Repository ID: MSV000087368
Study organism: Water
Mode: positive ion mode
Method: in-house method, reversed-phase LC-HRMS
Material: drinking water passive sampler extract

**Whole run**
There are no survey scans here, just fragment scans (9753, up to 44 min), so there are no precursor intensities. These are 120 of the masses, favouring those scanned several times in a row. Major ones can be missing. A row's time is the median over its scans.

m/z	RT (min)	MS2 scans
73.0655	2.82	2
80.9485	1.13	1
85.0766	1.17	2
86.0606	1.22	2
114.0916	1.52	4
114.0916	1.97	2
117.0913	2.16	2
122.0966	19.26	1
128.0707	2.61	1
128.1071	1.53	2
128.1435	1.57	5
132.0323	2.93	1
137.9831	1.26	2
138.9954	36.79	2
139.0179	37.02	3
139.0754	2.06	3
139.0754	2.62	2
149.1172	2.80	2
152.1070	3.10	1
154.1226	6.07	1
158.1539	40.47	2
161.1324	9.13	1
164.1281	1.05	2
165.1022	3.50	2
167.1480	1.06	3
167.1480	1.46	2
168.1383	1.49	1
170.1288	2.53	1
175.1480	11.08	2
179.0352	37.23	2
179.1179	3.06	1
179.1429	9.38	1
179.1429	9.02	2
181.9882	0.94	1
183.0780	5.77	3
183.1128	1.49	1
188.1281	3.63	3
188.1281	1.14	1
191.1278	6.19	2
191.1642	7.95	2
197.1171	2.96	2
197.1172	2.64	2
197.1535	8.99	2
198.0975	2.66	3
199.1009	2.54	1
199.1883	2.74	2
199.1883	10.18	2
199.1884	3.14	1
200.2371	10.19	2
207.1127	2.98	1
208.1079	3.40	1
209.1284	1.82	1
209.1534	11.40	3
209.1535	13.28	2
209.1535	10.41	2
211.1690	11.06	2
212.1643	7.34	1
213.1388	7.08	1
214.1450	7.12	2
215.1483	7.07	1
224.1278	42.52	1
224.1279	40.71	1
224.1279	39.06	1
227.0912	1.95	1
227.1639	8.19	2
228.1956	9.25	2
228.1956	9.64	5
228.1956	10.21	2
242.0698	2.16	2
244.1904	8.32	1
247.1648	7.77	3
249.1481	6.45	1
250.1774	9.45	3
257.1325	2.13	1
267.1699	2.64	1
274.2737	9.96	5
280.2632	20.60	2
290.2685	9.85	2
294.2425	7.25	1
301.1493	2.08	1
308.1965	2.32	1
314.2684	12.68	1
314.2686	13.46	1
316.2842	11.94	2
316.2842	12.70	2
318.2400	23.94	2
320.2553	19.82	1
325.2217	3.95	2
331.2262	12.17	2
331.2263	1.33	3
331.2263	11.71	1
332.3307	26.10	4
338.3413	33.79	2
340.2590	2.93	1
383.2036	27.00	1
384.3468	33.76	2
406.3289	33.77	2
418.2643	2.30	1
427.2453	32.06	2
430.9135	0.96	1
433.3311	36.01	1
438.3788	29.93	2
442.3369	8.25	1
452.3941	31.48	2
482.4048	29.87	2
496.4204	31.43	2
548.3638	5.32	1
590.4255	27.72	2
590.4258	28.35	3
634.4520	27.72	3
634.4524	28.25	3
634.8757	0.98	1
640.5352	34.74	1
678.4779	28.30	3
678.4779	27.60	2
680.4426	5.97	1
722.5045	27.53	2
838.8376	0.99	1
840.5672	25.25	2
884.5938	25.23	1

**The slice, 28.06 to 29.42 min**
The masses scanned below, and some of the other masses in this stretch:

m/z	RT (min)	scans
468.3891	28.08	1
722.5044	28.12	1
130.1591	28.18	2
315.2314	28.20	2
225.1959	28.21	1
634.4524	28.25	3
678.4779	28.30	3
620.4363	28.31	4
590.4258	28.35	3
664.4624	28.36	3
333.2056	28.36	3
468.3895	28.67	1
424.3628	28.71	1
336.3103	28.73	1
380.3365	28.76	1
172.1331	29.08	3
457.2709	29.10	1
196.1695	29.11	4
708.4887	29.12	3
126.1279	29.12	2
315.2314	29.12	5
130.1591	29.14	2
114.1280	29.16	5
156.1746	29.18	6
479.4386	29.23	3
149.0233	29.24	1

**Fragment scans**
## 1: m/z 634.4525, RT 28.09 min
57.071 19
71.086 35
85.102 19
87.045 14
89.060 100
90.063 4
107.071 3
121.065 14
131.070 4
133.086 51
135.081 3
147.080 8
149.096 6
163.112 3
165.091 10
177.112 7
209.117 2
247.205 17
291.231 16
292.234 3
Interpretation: [M+NH4]+ of Nonoxynol-9 (C33H60O10); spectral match. CCCCCCCCCc1ccc(OCCOCCOCCOCCOCCOCCOCCOCCOCCO)cc1. (Phenol ethers).
Peaks: 291.231 C19H31O2+ from *CCOCCOc1ccc(CCCCCCCCC)cc1; 247.205 C17H27O+ from *CCOc1ccc(CCCCCCCCC)cc1; 209.117 C12H17O3+; 177.112 C8H17O4+ from *CCOCCOCCOCCO; 165.091 C10H13O2+; 163.112 C11H15O+; 149.096 C10H13O+; 147.080 C10H11O+; 135.081 C9H11O+; 133.086 C6H13O3+ from *CCOCCOCCO; 131.070 C6H11O3+; 121.065 C8H9O+; 107.071 C4H11O3+ from *OCCOCCO; 89.060 C4H9O2+ from *CCOCCO; 87.045 C4H7O2+; 85.102 C6H13+ from *CCCCCC; 71.086 C5H11+ from *CCCCC; 57.071 C4H9+ from *CCCC

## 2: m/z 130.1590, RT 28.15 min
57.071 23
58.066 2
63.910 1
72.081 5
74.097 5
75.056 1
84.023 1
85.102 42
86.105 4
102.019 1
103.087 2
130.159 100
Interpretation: Ion formula C8H20N+; adduct and structure open. Estimated probability 0.97. Likely class: Organonitrogen compounds.
Peaks: 130.159 precursor; 85.102 C6H13+; 74.097 C4H12N+; 72.081 C4H10N+; 58.066 C3H8N+; 57.071 C4H9+

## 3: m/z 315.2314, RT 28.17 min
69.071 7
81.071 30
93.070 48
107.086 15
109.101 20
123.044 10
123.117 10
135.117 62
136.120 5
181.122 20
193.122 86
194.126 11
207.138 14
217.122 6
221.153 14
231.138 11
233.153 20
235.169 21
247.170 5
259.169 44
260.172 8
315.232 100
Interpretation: Likely formula C21H30O2 ([M+H]+, ion C21H31O2+). Estimated probability 0.95.
Peaks: 315.232 precursor; 259.169 C17H23O2+; 247.170 C16H23O2+; 235.169 C15H23O2+; 233.153 C15H21O2+; 231.138 C15H19O2+; 221.153 C14H21O2+; 217.122 C14H17O2+; 207.138 C13H19O2+; 193.122 C12H17O2+; 181.122 C11H17O2+; 135.117 C10H15+; 123.117 C9H15+; 123.044 C7H7O2+; 109.101 C8H13+; 107.086 C8H11+; 93.070 C7H9+; 81.071 C6H9+; 69.071 C5H9+
Candidates for C21H30O2 [M+H]+, with the chance of each: delta9-Tetrahydrocannabinol, CCCCCc1cc(O)c2c(c1)OC(C)(C)C1CCC(C)=CC21 (0.21); Cannabidiol, C=C(C)C1CCC(C)=CC1c1c(O)cc(CCCCC)cc1O (0.19); Isotetrahydrocannabinol, C=C(C)C1CCC2(C)CC1c1c(O)cc(CCCCC)cc1O2 (0.04); C=C(C)C1CCC=C(C)C1c1c(O)cc(CCCCC)cc1O (0.04); CC=CC1CCC(C)=CC1c1c(O)cc(CCCCC)cc1O (0.04); not listed (0.48)

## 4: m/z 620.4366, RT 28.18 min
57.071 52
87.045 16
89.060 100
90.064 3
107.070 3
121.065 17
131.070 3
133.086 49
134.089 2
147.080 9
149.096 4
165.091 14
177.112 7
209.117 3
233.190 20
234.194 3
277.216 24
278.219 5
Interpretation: Likely formula C32H58O10 ([M+NH4]+, ion C32H62NO10+). Estimated probability 0.98.
Peaks: 277.216 C18H29O2+; 233.190 C16H25O+; 177.112 C8H17O4+; 165.091 C10H13O2+; 147.080 C10H11O+; 133.086 C6H13O3+; 121.065 C8H9O+; 89.060 C4H9O2+; 87.045 C4H7O2+; 57.071 C4H9+
Candidates for C32H58O10 [M+NH4]+, with the chance of each: Igepal CA, CC(C)(C)CC(C)(C)c1ccc(OCCOCCOCCOCCOCCOCCOCCOCCOCCO)cc1 (0.48); CCCCCCCCc1ccc(OCCOCCOCCOCCOCCOCCOCCOCCOCCO)cc1 (0.10); not listed (0.42)

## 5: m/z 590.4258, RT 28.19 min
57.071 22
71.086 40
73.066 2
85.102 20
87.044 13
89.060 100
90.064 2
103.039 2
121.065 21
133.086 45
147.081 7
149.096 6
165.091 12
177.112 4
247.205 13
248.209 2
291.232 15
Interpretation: Likely formula C31H56O9 ([M+NH4]+, ion C31H60NO9+). Estimated probability 0.98. Likely class: Phenol ethers.
Peaks: 291.232 C19H31O2+; 247.205 C17H27O+; 165.091 C10H13O2+; 149.096 C10H13O+; 147.081 C10H11O+; 121.065 C8H9O+; 87.044 C4H7O2+; 85.102 C6H13+; 71.086 C5H11+; 57.071 C4H9+
Candidates for C31H56O9 [M+NH4]+, with the chance of each: CCCCCCCCCc1ccc(OCCOCCOCCOCCOCCOCCOCCOCCO)cc1 (0.42); CCCCCCC(C)(C)c1ccc(OCCOCCOCCOCCOCCOCCOCCOCCO)cc1 (0.07); CCC(C)CCC(CC)c1ccc(OCCOCCOCCOCCOCCOCCOCCOCCO)cc1 (0.03); not listed (0.48)

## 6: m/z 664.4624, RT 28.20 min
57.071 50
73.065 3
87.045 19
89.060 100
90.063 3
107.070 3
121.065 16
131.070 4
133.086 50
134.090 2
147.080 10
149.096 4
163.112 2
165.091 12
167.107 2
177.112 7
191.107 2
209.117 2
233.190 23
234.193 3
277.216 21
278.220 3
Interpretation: Likely formula C34H62O11 ([M+NH4]+, ion C34H66NO11+). Estimated probability 0.98.
Peaks: 277.216 C18H29O2+; 233.190 C16H25O+; 177.112 C8H17O4+; 165.091 C10H13O2+; 149.096 C10H13O+; 147.080 C10H11O+; 133.086 C6H13O3+; 121.065 C8H9O+; 89.060 C4H9O2+; 87.045 C4H7O2+; 57.071 C4H9+
Candidates for C34H62O11 [M+NH4]+, with the chance of each: Oxtoxynol-10, CC(C)(C)CC(C)(C)c1ccc(OCCOCCOCCOCCOCCOCCOCCOCCOCCOCCO)cc1 (0.48); CCCCCCCCc1ccc(OCCOCCOCCOCCOCCOCCOCCOCCOCCOCCO)cc1 (0.10); not listed (0.42)

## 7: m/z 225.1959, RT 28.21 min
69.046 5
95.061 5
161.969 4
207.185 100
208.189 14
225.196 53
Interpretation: Likely formula C13H24N2O ([M+H]+, ion C13H25N2O+). Estimated probability 0.96.
Peaks: 225.196 precursor; 207.185 C13H23N2+; 95.061 C5H7N2+; 69.046 C3H5N2+
Candidates for C13H24N2O [M+H]+, with the chance of each: 1-(1H-imidazol-2-yl)decan-1-ol, CCCCCCCCCC(O)c1ncc[nH]1 (0.36); 1-(1H-imidazol-2-yl)decan-2-ol, CCCCCCCCC(O)Cc1ncc[nH]1 (0.12); CCCCCCCCCC(O)c1cnc[nH]1 (in silico) (0.04); not listed (0.48)

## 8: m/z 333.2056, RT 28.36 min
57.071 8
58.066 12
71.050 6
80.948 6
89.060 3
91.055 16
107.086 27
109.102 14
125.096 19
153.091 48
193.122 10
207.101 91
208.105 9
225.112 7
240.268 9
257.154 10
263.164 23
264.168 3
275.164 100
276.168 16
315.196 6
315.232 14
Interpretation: Tentatively Cannabichromanon, CCCCCc1cc(O)c2c(c1)OC(C)(C)C(CCC(C)=O)C2=O or a related isomer (C20H28O4, [M+H]+). Estimated probability 0.52. Likely class: Benzopyrans.
Peaks: 315.196 C20H27O3+; 275.164 C17H23O3+; 263.164 C16H23O3+; 257.154 C17H21O2+; 225.112 C12H17O4+; 207.101 C12H15O3+; 193.122 C12H17O2+; 153.091 C9H13O2+; 125.096 C8H13O+; 109.102 C8H13+; 107.086 C8H11+; 91.055 C7H7+; 71.050 C4H7O+; 57.071 C4H9+
Candidates for C20H28O4 [M+H]+, with the chance of each: Cannabichromanon, CCCCCc1cc(O)c2c(c1)OC(C)(C)C(CCC(C)=O)C2=O (0.33); not listed (0.67)

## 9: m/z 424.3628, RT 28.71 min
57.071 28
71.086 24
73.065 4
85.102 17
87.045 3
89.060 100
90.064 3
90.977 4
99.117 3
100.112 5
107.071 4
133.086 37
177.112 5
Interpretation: Tentatively Laureth-5, CCCCCCCCCCCCOCCOCCOCCOCCOCCO or a related isomer (C22H46O6, [M+NH4]+). Estimated probability 0.68. Likely class: Organooxygen compounds.
Peaks: 85.102 C6H13+; 73.065 C4H9O+; 71.086 C5H11+; 57.071 C4H9+

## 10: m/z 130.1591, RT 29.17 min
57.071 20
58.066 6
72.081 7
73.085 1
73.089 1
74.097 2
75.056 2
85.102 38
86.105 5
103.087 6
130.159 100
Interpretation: Ion formula C8H20N+; adduct and structure open. Estimated probability 0.97. Likely class: Organonitrogen compounds. May be an in-source fragment.
Peaks: 130.159 precursor; 85.102 C6H13+; 74.097 C4H12N+; 72.081 C4H10N+; 58.066 C3H8N+; 57.071 C4H9+

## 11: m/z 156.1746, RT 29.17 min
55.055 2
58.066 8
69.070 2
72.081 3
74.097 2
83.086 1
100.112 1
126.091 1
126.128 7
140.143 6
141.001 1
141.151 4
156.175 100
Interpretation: Ion formula C10H22N+; adduct and structure open. Estimated probability 1.00.
Peaks: 156.175 precursor; 140.143 C9H18N+; 126.128 C8H16N+; 100.112 C6H14N+; 83.086 C6H11+; 74.097 C4H12N+; 72.081 C4H10N+; 69.070 C5H9+; 58.066 C3H8N+; 55.055 C4H7+
Candidates for C10H22N [M]+, with the chance of each: 1,1,4,4-tetramethylazepan-1-ium, CC1(C)CCC[N+](C)(C)CC1 (0.10); 1,1,2,2,3,3-hexamethylpyrrolidin-1-ium, CC1(C)CC[N+](C)(C)C1(C)C (0.04); not listed (0.86)

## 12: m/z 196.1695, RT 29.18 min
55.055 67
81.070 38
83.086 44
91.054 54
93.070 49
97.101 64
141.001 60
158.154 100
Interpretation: Ion formula C12H22NO+; adduct and structure open. Estimated probability 0.99.
Peaks: 158.154 C9H20NO+; 97.101 C7H13+; 93.070 C7H9+; 91.054 C7H7+; 83.086 C6H11+; 81.070 C6H9+; 55.055 C4H7+

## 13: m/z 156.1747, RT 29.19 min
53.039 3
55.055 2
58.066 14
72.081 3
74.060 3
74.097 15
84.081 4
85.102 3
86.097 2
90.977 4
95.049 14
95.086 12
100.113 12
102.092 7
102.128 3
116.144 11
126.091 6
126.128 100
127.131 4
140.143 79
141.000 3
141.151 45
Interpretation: Ion formula C10H22N+; adduct and structure open. Estimated probability 0.98.
Peaks: 140.143 C9H18N+; 126.128 C8H16N+; 116.144 C7H18N+; 100.113 C6H14N+; 74.097 C4H12N+; 58.066 C3H8N+

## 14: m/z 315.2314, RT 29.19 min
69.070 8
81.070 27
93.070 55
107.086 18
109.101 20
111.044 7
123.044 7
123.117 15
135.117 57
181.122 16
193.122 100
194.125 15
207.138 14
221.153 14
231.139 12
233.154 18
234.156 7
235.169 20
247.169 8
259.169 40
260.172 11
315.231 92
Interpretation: Likely formula C21H30O2 ([M+H]+, ion C21H31O2+). Estimated probability 0.95.
Peaks: 315.231 precursor; 259.169 C17H23O2+; 247.169 C16H23O2+; 235.169 C15H23O2+; 233.154 C15H21O2+; 231.139 C15H19O2+; 221.153 C14H21O2+; 207.138 C13H19O2+; 193.122 C12H17O2+; 181.122 C11H17O2+; 135.117 C10H15+; 123.117 C9H15+; 123.044 C7H7O2+; 111.044 C6H7O2+; 109.101 C8H13+; 107.086 C8H11+; 93.070 C7H9+; 81.070 C6H9+; 69.070 C5H9+
Candidates for C21H30O2 [M+H]+, with the chance of each: delta9-Tetrahydrocannabinol, CCCCCc1cc(O)c2c(c1)OC(C)(C)C1CCC(C)=CC21 (0.21); Cannabidiol, C=C(C)C1CCC(C)=CC1c1c(O)cc(CCCCC)cc1O (0.19); Isotetrahydrocannabinol, C=C(C)C1CCC2(C)CC1c1c(O)cc(CCCCC)cc1O2 (0.04); C=C(C)C1CCC=C(C)C1c1c(O)cc(CCCCC)cc1O (0.04); CC=CC1CCC(C)=CC1c1c(O)cc(CCCCC)cc1O (0.04); not listed (0.48)

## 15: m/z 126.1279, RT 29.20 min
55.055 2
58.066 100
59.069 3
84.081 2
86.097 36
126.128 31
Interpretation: Ion formula C8H16N+; adduct and structure open. May be an in-source fragment. Estimated probability 0.97.
Peaks: 126.128 precursor; 86.097 C5H12N+; 58.066 C3H8N+

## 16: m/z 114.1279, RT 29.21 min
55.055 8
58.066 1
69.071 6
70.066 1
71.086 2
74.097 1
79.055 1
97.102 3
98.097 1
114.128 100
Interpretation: Likely formula C7H15N ([M+H]+, ion C7H16N+). Estimated probability 0.99.
Peaks: 114.128 precursor; 98.097 C6H12N+; 97.102 C7H13+; 74.097 C4H12N+; 71.086 C5H11+; 70.066 C4H8N+; 69.071 C5H9+; 58.066 C3H8N+; 55.055 C4H7+
Candidates for C7H15N [M+H]+, with the chance of each: Azocane, C1CCCNCCC1 (0.10); 2,6-Dimethylpiperidine, CC1CCCC(C)N1 (0.04); hept-6-en-1-amine, C=CCCCCCN (0.03); N-ethenyl-3-methylbutan-1-amine, C=CNCCC(C)C (0.03); not listed (0.80)

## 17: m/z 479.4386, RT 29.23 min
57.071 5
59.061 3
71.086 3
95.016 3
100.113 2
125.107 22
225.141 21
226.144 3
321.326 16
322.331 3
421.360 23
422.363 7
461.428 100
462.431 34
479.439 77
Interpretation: Precursor loses H2O to 461.428. Low-mass fragments fit 125.107 C7H13N2+.

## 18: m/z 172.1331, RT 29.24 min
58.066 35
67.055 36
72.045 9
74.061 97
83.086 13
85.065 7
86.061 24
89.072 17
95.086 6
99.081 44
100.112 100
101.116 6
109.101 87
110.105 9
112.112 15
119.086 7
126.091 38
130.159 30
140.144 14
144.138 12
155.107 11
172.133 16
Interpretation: Ion formula C9H18NO2+; adduct and structure open. Estimated probability 1.00.
Peaks: 172.133 precursor; 155.107 C9H15O2+; 119.086 C9H11+; 109.101 C8H13+; 99.081 C6H11O+; 95.086 C7H11+; 85.065 C5H9O+; 83.086 C6H11+; 67.055 C5H7+

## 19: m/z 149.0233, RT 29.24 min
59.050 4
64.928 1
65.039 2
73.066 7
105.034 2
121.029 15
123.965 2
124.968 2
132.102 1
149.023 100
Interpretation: Ion formula C8H5O3+; adduct and structure open. May be an in-source fragment. Estimated probability 0.99.
Peaks: 149.023 precursor; 121.029 C7H5O2+; 105.034 C7H5O+; 65.039 C5H5+

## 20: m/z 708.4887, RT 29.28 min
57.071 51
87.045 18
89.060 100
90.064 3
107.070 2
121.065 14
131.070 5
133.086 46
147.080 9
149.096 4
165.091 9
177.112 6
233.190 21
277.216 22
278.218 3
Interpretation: [M+NH4]+ of C36H66O12, probably Octoxynol-11, CC(C)(C)CC(C)(C)c1ccc(OCCOCCOCCOCCOCCOCCOCCOCCOCCOCCOCCO)cc1. Estimated probability 0.76. Likely class: Benzene and substituted derivatives.
Peaks: 277.216 C18H29O2+ from *CCOCCOc1ccc(C(C)(C)CC(C)(C)C)cc1; 233.190 C16H25O+ from *CCOc1ccc(C(C)(C)CC(C)(C)C)cc1; 177.112 C8H17O4+ from *CCOCCOCCOCCO; 165.091 C10H13O2+; 147.080 C10H11O+; 133.086 C6H13O3+ from *CCOCCOCCO; 131.070 C6H11O3+; 121.065 C8H9O+; 89.060 C4H9O2+ from *CCOCCO; 87.045 C4H7O2+; 57.071 C4H9+ from *C(C)(C)C
Candidates for C36H66O12 [M+NH4]+, with the chance of each: Octoxynol-11, CC(C)(C)CC(C)(C)c1ccc(OCCOCCOCCOCCOCCOCCOCCOCCOCCOCCOCCO)cc1 (0.76); CCCCCCCCc1ccc(OCCOCCOCCOCCOCCOCCOCCOCCOCCOCCOCCO)cc1 (0.03); not listed (0.21)

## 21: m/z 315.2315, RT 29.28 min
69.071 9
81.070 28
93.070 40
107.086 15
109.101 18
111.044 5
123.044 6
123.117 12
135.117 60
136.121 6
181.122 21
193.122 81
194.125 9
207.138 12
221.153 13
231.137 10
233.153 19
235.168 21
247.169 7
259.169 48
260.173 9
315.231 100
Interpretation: Likely formula C21H30O2 ([M+H]+, ion C21H31O2+). Estimated probability 0.95.
Peaks: 315.231 precursor; 259.169 C17H23O2+; 247.169 C16H23O2+; 235.168 C15H23O2+; 233.153 C15H21O2+; 231.137 C15H19O2+; 221.153 C14H21O2+; 207.138 C13H19O2+; 193.122 C12H17O2+; 181.122 C11H17O2+; 135.117 C10H15+; 123.117 C9H15+; 123.044 C7H7O2+; 111.044 C6H7O2+; 109.101 C8H13+; 107.086 C8H11+; 93.070 C7H9+; 81.070 C6H9+; 69.071 C5H9+
Candidates for C21H30O2 [M+H]+, with the chance of each: delta9-Tetrahydrocannabinol, CCCCCc1cc(O)c2c(c1)OC(C)(C)C1CCC(C)=CC21 (0.21); Cannabidiol, C=C(C)C1CCC(C)=CC1c1c(O)cc(CCCCC)cc1O (0.19); Isotetrahydrocannabinol, C=C(C)C1CCC2(C)CC1c1c(O)cc(CCCCC)cc1O2 (0.04); C=C(C)C1CCC=C(C)C1c1c(O)cc(CCCCC)cc1O (0.04); CC=CC1CCC(C)=CC1c1c(O)cc(CCCCC)cc1O (0.04); not listed (0.48)

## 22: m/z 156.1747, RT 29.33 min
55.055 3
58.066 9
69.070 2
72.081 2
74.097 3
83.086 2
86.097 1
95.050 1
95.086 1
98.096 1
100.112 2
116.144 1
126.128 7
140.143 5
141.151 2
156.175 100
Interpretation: Ion formula C10H22N+; adduct and structure open. Estimated probability 1.00.
Peaks: 156.175 precursor; 140.143 C9H18N+; 126.128 C8H16N+; 116.144 C7H18N+; 100.112 C6H14N+; 98.096 C6H12N+; 86.097 C5H12N+; 83.086 C6H11+; 74.097 C4H12N+; 72.081 C4H10N+; 69.070 C5H9+; 58.066 C3H8N+; 55.055 C4H7+
Candidates for C10H22N [M]+, with the chance of each: 1,1,4,4-tetramethylazepan-1-ium, CC1(C)CCC[N+](C)(C)CC1 (0.10); 1,1,2,2,3,3-hexamethylpyrrolidin-1-ium, CC1(C)CC[N+](C)(C)C1(C)C (0.04); not listed (0.86)

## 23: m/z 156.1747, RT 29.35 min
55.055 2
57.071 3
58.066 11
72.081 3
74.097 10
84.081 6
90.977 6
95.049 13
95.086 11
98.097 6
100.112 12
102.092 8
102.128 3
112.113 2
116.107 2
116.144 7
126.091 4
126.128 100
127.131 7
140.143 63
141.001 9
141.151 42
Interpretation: Ion formula C10H22N+; adduct and structure open. Estimated probability 0.98.
Peaks: 140.143 C9H18N+; 126.128 C8H16N+; 116.144 C7H18N+; 100.112 C6H14N+; 98.097 C6H12N+; 84.081 C5H10N+; 74.097 C4H12N+; 58.066 C3H8N+

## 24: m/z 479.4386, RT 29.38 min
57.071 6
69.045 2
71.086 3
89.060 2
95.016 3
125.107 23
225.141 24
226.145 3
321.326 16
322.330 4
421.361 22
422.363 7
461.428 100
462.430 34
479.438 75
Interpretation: Precursor loses H2O to 461.428. Low-mass fragments fit 125.107 C7H13N2+.

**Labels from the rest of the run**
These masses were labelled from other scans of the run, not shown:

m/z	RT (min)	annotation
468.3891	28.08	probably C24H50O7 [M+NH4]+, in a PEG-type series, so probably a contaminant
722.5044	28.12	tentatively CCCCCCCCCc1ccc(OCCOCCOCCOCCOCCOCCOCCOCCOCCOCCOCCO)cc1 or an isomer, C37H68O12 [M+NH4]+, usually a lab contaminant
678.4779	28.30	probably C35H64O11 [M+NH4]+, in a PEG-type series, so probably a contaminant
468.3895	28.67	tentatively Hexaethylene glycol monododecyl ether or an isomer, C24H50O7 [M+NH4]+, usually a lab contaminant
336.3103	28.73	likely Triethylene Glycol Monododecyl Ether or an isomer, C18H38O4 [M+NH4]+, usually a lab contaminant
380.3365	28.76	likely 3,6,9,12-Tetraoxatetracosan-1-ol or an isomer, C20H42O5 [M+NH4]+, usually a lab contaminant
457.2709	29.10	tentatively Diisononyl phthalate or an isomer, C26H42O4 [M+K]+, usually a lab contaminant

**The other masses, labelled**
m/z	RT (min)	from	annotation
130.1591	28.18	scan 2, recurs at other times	C8H20N+ (perhaps background, or a peak's tail)
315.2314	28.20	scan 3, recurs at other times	probably C21H30O2 [M+H]+ (perhaps background, or a peak's tail)
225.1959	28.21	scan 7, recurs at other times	probably C13H24N2O [M+H]+ (perhaps background, or a peak's tail)
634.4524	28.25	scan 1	putatively Nonoxynol-9, C33H60O10 [M+NH4]+, usually a lab contaminant
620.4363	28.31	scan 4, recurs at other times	probably C32H58O10 [M+NH4]+ (perhaps background, or a peak's tail)
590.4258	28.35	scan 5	probably C31H56O9 [M+NH4]+, in a PEG-type series, so probably a contaminant
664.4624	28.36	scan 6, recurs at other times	probably C34H62O11 [M+NH4]+ (perhaps background, or a peak's tail)
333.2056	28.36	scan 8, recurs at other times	tentatively Cannabichromanon or an isomer, C20H28O4 [M+H]+ (perhaps background, or a peak's tail)
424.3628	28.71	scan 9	tentatively Laureth-5 or an isomer, C22H46O6 [M+NH4]+, usually a lab contaminant
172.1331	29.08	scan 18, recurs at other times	C9H18NO2+ (perhaps background, or a peak's tail)
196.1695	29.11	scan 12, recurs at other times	C12H22NO+ (perhaps background, or a peak's tail)
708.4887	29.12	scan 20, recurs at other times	likely Octoxynol-11, C36H66O12 [M+NH4]+, usually a lab contaminant (perhaps background, or a peak's tail)
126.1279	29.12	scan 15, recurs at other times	probably C8H16N+ (perhaps background, or a peak's tail)
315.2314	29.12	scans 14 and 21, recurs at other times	probably C21H30O2 [M+H]+ (perhaps background, or a peak's tail)
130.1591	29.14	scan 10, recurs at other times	C8H20N+ (perhaps background, or a peak's tail)
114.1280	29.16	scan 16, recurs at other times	probably C7H15N [M+H]+ (perhaps background, or a peak's tail)
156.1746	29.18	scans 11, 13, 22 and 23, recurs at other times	C10H22N+ (perhaps background, or a peak's tail)
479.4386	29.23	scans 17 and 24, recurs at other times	unknown (perhaps background, or a peak's tail)
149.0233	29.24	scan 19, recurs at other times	C8H5O3+ (perhaps background, or a peak's tail)